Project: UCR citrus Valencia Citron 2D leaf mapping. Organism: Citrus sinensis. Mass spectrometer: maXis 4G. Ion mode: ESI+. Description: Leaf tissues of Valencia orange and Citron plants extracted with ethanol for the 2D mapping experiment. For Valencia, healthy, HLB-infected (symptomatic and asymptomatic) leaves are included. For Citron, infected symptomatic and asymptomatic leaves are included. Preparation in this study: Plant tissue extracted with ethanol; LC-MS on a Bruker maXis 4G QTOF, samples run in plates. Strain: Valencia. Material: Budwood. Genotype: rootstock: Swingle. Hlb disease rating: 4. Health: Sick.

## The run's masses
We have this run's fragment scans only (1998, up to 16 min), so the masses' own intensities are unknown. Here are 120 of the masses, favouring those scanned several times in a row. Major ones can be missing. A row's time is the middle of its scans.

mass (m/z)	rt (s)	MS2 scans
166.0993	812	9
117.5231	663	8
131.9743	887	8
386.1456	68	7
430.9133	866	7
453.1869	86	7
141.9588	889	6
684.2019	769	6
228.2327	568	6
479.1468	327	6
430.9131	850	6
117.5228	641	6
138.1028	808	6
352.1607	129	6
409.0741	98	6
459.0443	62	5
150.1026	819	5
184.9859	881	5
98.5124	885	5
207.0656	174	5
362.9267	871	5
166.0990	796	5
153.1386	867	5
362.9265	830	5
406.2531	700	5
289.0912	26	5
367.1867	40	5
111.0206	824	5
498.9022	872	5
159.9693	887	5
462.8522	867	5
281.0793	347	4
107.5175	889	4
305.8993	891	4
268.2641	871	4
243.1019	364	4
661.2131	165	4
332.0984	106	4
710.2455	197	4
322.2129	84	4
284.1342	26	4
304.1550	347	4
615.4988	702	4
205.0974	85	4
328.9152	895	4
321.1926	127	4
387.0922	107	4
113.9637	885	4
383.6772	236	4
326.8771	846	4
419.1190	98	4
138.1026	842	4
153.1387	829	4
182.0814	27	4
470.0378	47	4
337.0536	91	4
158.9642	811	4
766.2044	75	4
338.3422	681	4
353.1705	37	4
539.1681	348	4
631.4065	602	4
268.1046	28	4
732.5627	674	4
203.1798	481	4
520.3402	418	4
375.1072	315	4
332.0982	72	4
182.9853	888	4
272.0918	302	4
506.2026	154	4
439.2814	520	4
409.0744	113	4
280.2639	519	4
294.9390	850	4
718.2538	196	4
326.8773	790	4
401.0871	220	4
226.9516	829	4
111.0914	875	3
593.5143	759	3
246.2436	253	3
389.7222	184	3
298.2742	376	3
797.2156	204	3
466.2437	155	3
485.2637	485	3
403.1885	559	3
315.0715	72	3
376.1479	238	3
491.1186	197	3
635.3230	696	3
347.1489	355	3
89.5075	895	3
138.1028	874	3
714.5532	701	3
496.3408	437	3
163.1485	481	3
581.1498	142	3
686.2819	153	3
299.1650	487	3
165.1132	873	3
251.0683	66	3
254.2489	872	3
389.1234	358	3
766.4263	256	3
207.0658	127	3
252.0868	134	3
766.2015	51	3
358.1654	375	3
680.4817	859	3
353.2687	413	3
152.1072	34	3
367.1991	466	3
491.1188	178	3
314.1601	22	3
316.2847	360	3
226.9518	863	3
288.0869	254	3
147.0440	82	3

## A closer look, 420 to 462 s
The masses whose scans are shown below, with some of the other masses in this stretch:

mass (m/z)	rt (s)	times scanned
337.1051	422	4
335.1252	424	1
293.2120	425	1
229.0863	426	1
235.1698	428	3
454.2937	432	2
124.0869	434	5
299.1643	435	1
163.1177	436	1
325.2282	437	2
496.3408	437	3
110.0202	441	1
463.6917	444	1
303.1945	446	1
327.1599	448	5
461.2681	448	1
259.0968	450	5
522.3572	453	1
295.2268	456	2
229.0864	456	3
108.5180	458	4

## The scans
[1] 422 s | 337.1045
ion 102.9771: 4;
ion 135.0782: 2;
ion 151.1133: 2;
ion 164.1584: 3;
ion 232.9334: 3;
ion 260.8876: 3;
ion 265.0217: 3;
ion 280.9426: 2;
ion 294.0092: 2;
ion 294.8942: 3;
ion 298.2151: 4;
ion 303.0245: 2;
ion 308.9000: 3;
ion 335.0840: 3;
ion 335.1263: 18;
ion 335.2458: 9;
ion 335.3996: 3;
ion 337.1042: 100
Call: Ion formula probably C18H18NaO5+. This ion alone may not settle the call.

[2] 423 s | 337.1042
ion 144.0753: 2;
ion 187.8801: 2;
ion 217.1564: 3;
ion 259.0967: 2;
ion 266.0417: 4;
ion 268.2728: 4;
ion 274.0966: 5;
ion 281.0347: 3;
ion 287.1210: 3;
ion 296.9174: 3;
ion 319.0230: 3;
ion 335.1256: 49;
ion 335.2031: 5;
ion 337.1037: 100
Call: Ion formula probably C18H18NaO5+. This ion alone may not settle the call.

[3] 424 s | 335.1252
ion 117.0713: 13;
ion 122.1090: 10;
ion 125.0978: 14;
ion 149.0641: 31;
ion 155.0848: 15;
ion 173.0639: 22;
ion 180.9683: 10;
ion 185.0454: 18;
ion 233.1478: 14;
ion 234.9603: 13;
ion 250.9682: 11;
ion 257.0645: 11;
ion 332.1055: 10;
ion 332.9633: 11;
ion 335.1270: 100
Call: The ion is C19H20NaO4+. This ion alone may not settle the call.

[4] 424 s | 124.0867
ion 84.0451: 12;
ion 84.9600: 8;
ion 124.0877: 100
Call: Ion formula probably C6H10N3+. This scan alone may not settle the call.

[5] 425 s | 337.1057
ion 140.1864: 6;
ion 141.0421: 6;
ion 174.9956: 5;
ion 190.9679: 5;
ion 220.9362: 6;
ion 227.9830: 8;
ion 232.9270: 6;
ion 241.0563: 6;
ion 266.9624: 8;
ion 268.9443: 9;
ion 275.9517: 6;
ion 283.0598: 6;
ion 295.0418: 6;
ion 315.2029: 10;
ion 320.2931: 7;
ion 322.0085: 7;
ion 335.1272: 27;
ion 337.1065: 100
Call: Ion formula probably C18H18NaO5+. This ion alone may not settle the call.

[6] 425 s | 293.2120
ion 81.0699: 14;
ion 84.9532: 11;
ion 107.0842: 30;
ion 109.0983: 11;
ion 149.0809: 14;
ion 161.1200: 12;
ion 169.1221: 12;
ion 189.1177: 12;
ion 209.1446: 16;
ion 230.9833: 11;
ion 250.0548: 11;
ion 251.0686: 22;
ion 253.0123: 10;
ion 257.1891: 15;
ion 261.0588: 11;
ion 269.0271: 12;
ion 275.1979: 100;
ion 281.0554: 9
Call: Likely formula C18H28O3 ([M+H]+, ion C18H29O3+).

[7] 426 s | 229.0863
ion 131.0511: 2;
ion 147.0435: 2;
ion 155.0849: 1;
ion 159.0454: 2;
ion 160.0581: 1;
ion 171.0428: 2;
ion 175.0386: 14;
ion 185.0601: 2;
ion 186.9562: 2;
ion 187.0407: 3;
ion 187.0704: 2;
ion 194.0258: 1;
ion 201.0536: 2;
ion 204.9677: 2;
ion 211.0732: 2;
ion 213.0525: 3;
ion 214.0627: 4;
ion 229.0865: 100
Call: The ion is C14H13O3+. This scan alone may not settle the call.

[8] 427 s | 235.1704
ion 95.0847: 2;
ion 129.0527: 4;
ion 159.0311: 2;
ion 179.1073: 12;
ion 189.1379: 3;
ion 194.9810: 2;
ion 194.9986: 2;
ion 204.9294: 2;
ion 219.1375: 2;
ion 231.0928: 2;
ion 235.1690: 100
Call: [M+H]+ of C15H22O2, probably 3,5-Ditert-butyl-4-hydroxybenzaldehyde, CC(C)(C)c1cc(C=O)cc(C(C)(C)C)c1O. This scan alone may not settle the call. Confidence 0.85.
Chance of each structure for C15H22O2 [M+H]+: 3,5-Ditert-butyl-4-hydroxybenzaldehyde, CC(C)(C)c1cc(C=O)cc(C(C)(C)C)c1O: 0.85; 3,5-Di-tert-butylsalicylaldehyde, CC(C)(C)c1cc(C=O)c(O)c(C(C)(C)C)c1: 0.04; not listed: 0.11
Assigned peaks: 95.0847: C7H11+ loss of C8H12O2; 179.1073: C11H15O2+ loss of C4H8; 219.1375: C14H19O2+ loss of CH4; 235.1690: precursor

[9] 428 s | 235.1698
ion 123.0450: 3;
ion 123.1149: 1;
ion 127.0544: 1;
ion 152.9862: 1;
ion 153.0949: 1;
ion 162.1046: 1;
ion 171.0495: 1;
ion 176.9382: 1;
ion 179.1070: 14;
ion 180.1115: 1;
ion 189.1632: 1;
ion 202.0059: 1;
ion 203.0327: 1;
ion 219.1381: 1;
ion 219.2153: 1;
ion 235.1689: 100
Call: [M+H]+ of C15H22O2, probably 3,5-Ditert-butyl-4-hydroxybenzaldehyde, CC(C)(C)c1cc(C=O)cc(C(C)(C)C)c1O. Confidence 0.86.
Chance of each structure for C15H22O2 [M+H]+: 3,5-Ditert-butyl-4-hydroxybenzaldehyde, CC(C)(C)c1cc(C=O)cc(C(C)(C)C)c1O: 0.86; 3,5-Di-tert-butylsalicylaldehyde, CC(C)(C)c1cc(C=O)c(O)c(C(C)(C)C)c1: 0.05; not listed: 0.09
Assigned peaks: 123.0450: C7H7O2+ loss of C8H16; 127.0544: C10H7+; 179.1070: C11H15O2+ loss of C4H8; 189.1632: C14H21+ loss of CH2O2; 219.1381: C14H19O2+ loss of CH4; 235.1689: precursor

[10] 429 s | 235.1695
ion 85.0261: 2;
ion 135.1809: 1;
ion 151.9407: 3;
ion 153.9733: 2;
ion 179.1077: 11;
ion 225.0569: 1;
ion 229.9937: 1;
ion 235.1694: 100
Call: Ion formula probably C15H23O2+. Confidence 0.85.
Assigned peaks: 179.1077: C11H15O2+ loss of C4H8; 235.1694: precursor

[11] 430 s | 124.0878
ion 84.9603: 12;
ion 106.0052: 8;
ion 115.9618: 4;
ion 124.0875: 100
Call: Ion formula probably C6H10N3+. This scan alone may not settle the call.

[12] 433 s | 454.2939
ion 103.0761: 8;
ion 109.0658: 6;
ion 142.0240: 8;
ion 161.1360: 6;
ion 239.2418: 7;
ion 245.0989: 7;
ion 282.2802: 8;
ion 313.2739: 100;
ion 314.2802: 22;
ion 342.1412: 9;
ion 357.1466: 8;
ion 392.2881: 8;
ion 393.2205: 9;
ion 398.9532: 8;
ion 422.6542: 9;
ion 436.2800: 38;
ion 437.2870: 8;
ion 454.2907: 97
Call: Lipid: LPE 16:0 (C21H44NO7P, [M+H]+).
Assigned peaks: 103.0761: C5H11O2+; 109.0658: C7H9O+; 282.2802: C18H36NO+ loss of C3H9O6P; 313.2739: C19H37O3+ loss of C2H8NO4P; 454.2907: precursor

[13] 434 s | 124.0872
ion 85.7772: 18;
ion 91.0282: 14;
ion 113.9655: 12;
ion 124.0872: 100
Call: Ion formula probably C6H10N3+. This scan alone may not settle the call.

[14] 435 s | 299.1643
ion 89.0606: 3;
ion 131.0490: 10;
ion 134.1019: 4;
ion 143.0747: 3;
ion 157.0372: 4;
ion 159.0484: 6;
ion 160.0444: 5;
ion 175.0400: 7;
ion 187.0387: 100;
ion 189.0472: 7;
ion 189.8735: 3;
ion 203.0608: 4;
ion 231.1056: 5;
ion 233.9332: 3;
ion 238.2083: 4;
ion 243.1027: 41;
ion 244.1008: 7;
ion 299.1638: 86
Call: Ion formula probably C19H23O3+. This scan alone may not settle the call. Confidence 0.87.
Chance of each structure for C19H22O3 [M+H]+: 7-hydroxy-6,8-bis(3-methylbut-2-enyl)chromen-2-one, CC(C)=CCc1cc2ccc(=O)oc2c(CC=C(C)C)c1O: 0.11; 7-hydroxy-5,6-bis(3-methylbut-2-enyl)chromen-2-one, CC(C)=CCc1c(O)cc2oc(=O)ccc2c1CC=C(C)C: 0.04; not listed: 0.85
Assigned peaks: 131.0490: C9H7O+ loss of C10H16O2; 175.0400: C10H7O3+ loss of C9H16; 187.0387: C11H7O3+ loss of C8H16; 243.1027: C15H15O3+ loss of C4H8; 299.1638: precursor

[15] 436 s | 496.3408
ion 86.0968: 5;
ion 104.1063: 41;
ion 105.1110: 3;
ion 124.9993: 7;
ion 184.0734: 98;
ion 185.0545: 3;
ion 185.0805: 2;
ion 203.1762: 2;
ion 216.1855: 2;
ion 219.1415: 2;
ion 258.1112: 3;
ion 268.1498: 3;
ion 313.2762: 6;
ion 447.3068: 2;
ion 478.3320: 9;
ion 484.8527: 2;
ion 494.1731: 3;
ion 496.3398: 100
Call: [M+H]+ of LPC 16:0, C24H50NO7P (rule-based lipid annotation). The spectrum gives chain length, not branching or attachment site.
Assigned peaks: 86.0968: C5H12N+; 104.1063: C5H14NO+; 124.9993: C2H6O4P+; 184.0734: C5H15NO4P+; 478.3320: C24H49NO6P+ loss of H2O; 496.3398: precursor

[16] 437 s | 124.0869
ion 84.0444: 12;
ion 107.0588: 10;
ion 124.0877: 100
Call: Ion formula probably C6H10N3+. This scan alone may not settle the call.

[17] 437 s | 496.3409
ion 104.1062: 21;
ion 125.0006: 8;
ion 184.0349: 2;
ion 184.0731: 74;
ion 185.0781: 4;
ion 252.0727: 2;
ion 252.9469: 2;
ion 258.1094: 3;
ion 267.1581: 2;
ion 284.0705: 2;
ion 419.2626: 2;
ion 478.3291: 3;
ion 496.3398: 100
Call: Level 3: LPC 16:0 | C24H50NO7P | [M+H]+.
Assigned peaks: 104.1062: C5H14NO+; 125.0006: C2H6O4P+; 184.0731: C5H15NO4P+; 258.1094: C8H21NO6P+; 478.3291: C24H49NO6P+ loss of H2O; 496.3398: precursor

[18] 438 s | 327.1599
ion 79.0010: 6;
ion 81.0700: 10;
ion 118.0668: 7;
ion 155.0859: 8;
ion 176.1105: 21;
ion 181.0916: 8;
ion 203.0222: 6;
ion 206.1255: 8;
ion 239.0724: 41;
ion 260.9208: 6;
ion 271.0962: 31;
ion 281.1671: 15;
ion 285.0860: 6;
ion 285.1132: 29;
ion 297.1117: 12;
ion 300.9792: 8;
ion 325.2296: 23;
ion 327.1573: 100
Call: Losses from the precursor: C3H6 to 285.1132, C4H8 to 271.0962. Fragments with one fitting formula: 155.0859 C12H11+, 81.0700 C6H9+. No confident formula. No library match.

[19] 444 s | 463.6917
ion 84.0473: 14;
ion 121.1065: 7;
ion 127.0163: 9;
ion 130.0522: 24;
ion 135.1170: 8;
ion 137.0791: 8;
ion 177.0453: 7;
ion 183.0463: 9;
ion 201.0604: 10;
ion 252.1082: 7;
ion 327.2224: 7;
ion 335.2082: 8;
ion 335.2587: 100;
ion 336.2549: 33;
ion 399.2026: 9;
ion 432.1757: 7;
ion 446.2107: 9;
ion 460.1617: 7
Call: Fragments with one fitting formula: 135.1170 C10H15+. No confident formula. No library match.

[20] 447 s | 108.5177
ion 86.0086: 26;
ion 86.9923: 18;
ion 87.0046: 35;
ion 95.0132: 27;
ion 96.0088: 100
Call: No confident formula. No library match.

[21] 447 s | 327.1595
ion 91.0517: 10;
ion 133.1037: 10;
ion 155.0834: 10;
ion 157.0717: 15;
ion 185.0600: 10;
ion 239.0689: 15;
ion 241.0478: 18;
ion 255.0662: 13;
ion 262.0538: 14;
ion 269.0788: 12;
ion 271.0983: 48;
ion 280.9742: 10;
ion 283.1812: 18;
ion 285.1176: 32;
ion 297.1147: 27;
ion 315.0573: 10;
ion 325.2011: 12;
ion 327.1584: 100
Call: Likely formula C20H22O4 ([M+H]+, ion C20H23O4+).

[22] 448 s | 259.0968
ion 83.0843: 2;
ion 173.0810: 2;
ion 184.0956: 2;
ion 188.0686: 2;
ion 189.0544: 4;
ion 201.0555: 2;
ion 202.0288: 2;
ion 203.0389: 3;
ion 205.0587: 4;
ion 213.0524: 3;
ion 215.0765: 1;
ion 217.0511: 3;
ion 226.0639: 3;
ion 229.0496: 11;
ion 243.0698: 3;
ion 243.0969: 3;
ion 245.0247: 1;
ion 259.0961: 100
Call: Tentatively Xanthoxyletin, COc1c2c(cc3oc(=O)ccc13)OC(C)(C)C=C2 or a related isomer (C15H14O4, [M+H]+).

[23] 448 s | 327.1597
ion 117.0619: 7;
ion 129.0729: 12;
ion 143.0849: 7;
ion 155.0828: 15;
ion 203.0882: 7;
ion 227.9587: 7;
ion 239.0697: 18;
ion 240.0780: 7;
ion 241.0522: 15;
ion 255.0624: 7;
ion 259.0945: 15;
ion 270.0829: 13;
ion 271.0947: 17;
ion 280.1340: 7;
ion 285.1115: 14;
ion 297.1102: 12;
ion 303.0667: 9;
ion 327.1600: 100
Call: Likely formula C20H22O4 ([M+H]+, ion C20H23O4+).

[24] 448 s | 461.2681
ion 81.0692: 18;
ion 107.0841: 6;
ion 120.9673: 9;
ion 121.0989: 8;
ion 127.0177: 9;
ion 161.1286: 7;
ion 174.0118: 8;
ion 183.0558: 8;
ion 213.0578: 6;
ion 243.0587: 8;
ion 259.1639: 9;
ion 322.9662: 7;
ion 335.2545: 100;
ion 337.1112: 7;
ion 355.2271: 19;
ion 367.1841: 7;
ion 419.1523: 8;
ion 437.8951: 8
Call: Ion formula probably C23H42O7P+. This scan alone may not settle the call.

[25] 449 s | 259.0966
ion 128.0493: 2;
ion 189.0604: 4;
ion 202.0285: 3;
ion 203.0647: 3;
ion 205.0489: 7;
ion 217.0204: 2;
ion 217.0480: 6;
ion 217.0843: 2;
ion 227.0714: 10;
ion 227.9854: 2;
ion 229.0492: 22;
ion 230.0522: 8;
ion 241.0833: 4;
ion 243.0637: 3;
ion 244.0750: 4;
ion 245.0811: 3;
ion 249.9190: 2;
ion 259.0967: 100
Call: The ion is C15H15O4+. This scan alone may not settle the call. Confidence 0.98.
Assigned peaks: 205.0489: C11H9O4+ loss of C4H6; 227.0714: C14H11O3+ loss of CH4O; 229.0492: C13H9O4+ loss of C2H6; 245.0811: C14H13O4+ loss of CH2; 259.0967: precursor

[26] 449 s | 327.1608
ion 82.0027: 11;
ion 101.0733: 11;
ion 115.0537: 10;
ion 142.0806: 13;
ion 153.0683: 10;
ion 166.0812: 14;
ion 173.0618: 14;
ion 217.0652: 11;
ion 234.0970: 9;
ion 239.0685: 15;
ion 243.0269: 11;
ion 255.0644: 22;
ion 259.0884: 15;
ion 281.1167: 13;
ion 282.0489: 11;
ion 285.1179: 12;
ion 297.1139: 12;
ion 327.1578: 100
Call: Ion formula probably C20H23O4+. This scan alone may not settle the call.

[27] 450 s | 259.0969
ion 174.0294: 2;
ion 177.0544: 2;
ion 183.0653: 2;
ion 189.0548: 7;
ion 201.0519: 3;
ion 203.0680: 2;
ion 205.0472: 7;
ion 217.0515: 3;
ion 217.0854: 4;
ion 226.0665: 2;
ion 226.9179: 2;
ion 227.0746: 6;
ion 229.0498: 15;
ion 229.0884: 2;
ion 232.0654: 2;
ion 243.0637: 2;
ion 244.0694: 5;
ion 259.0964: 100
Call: The ion is C15H15O4+. This scan alone may not settle the call.

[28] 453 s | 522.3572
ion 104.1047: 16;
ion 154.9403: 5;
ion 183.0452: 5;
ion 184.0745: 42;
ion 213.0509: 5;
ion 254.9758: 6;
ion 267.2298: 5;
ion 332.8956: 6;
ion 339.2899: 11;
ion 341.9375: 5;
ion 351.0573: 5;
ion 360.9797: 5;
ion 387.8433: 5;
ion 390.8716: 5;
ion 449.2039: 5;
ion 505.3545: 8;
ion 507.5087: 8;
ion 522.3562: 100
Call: The ion is C26H53NO7P+.

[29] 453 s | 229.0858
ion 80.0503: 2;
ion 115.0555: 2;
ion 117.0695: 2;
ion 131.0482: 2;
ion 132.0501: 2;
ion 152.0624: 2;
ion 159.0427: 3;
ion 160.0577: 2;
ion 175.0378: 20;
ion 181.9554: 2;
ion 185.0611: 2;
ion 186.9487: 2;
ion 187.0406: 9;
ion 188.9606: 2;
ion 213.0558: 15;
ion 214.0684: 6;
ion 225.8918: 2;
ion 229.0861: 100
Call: The ion is C14H13O3+.

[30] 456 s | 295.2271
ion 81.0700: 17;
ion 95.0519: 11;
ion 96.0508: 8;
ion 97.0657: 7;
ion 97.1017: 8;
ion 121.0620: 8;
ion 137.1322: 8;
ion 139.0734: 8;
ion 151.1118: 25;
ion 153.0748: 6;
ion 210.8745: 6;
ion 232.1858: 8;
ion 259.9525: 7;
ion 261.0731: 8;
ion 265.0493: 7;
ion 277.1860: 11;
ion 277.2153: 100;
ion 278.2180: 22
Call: The ion is C18H31O3+. Confidence 1.00.
Assigned peaks: 81.0700: C6H9+; 97.0657: C6H9O+ loss of C12H22O2; 97.1017: C7H13+ loss of C11H18O3; 137.1322: C10H17+ loss of C8H14O3; 151.1118: C10H15O+ loss of C8H16O2; 277.2153: C18H29O2+ loss of H2O

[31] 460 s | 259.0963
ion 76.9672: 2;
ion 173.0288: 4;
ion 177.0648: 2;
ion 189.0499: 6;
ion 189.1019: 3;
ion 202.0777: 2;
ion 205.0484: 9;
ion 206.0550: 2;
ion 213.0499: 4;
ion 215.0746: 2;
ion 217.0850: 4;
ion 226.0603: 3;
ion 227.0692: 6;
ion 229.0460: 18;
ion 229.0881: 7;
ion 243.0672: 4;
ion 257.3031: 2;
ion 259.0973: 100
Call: The ion is C15H15O4+.

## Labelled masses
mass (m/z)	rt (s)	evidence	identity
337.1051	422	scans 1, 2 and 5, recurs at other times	tentatively C18H18NaO5+ (perhaps background, or a peak's tail)
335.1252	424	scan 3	probably C19H20NaO4+
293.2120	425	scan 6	probably C18H28O3 [M+H]+
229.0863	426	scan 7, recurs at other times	probably C14H13O3+ (perhaps background, or a peak's tail)
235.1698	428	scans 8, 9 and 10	likely 3,5-Ditert-butyl-4-hydroxybenzaldehyde, C15H22O2 [M+H]+, usually a lab contaminant
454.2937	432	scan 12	LPE 16:0, C21H44NO7P [M+H]+
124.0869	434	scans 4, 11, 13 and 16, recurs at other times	tentatively C6H10N3+ (perhaps background, or a peak's tail)
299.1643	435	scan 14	tentatively C19H23O3+
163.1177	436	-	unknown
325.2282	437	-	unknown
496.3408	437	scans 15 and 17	LPC 16:0, C24H50NO7P [M+H]+
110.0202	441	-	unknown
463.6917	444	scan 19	unknown
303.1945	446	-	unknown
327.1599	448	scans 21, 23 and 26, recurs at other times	probably C20H22O4 [M+H]+ (perhaps background, or a peak's tail)
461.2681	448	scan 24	tentatively C23H42O7P+
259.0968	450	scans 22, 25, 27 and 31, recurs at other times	tentatively Xanthoxyletin or an isomer, C15H14O4 [M+H]+ (perhaps background, or a peak's tail)
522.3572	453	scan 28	probably C26H53NO7P+
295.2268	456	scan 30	C18H31O3+
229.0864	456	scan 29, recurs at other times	probably C14H13O3+ (perhaps background, or a peak's tail)
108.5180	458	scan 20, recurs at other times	unknown (perhaps background, or a peak's tail)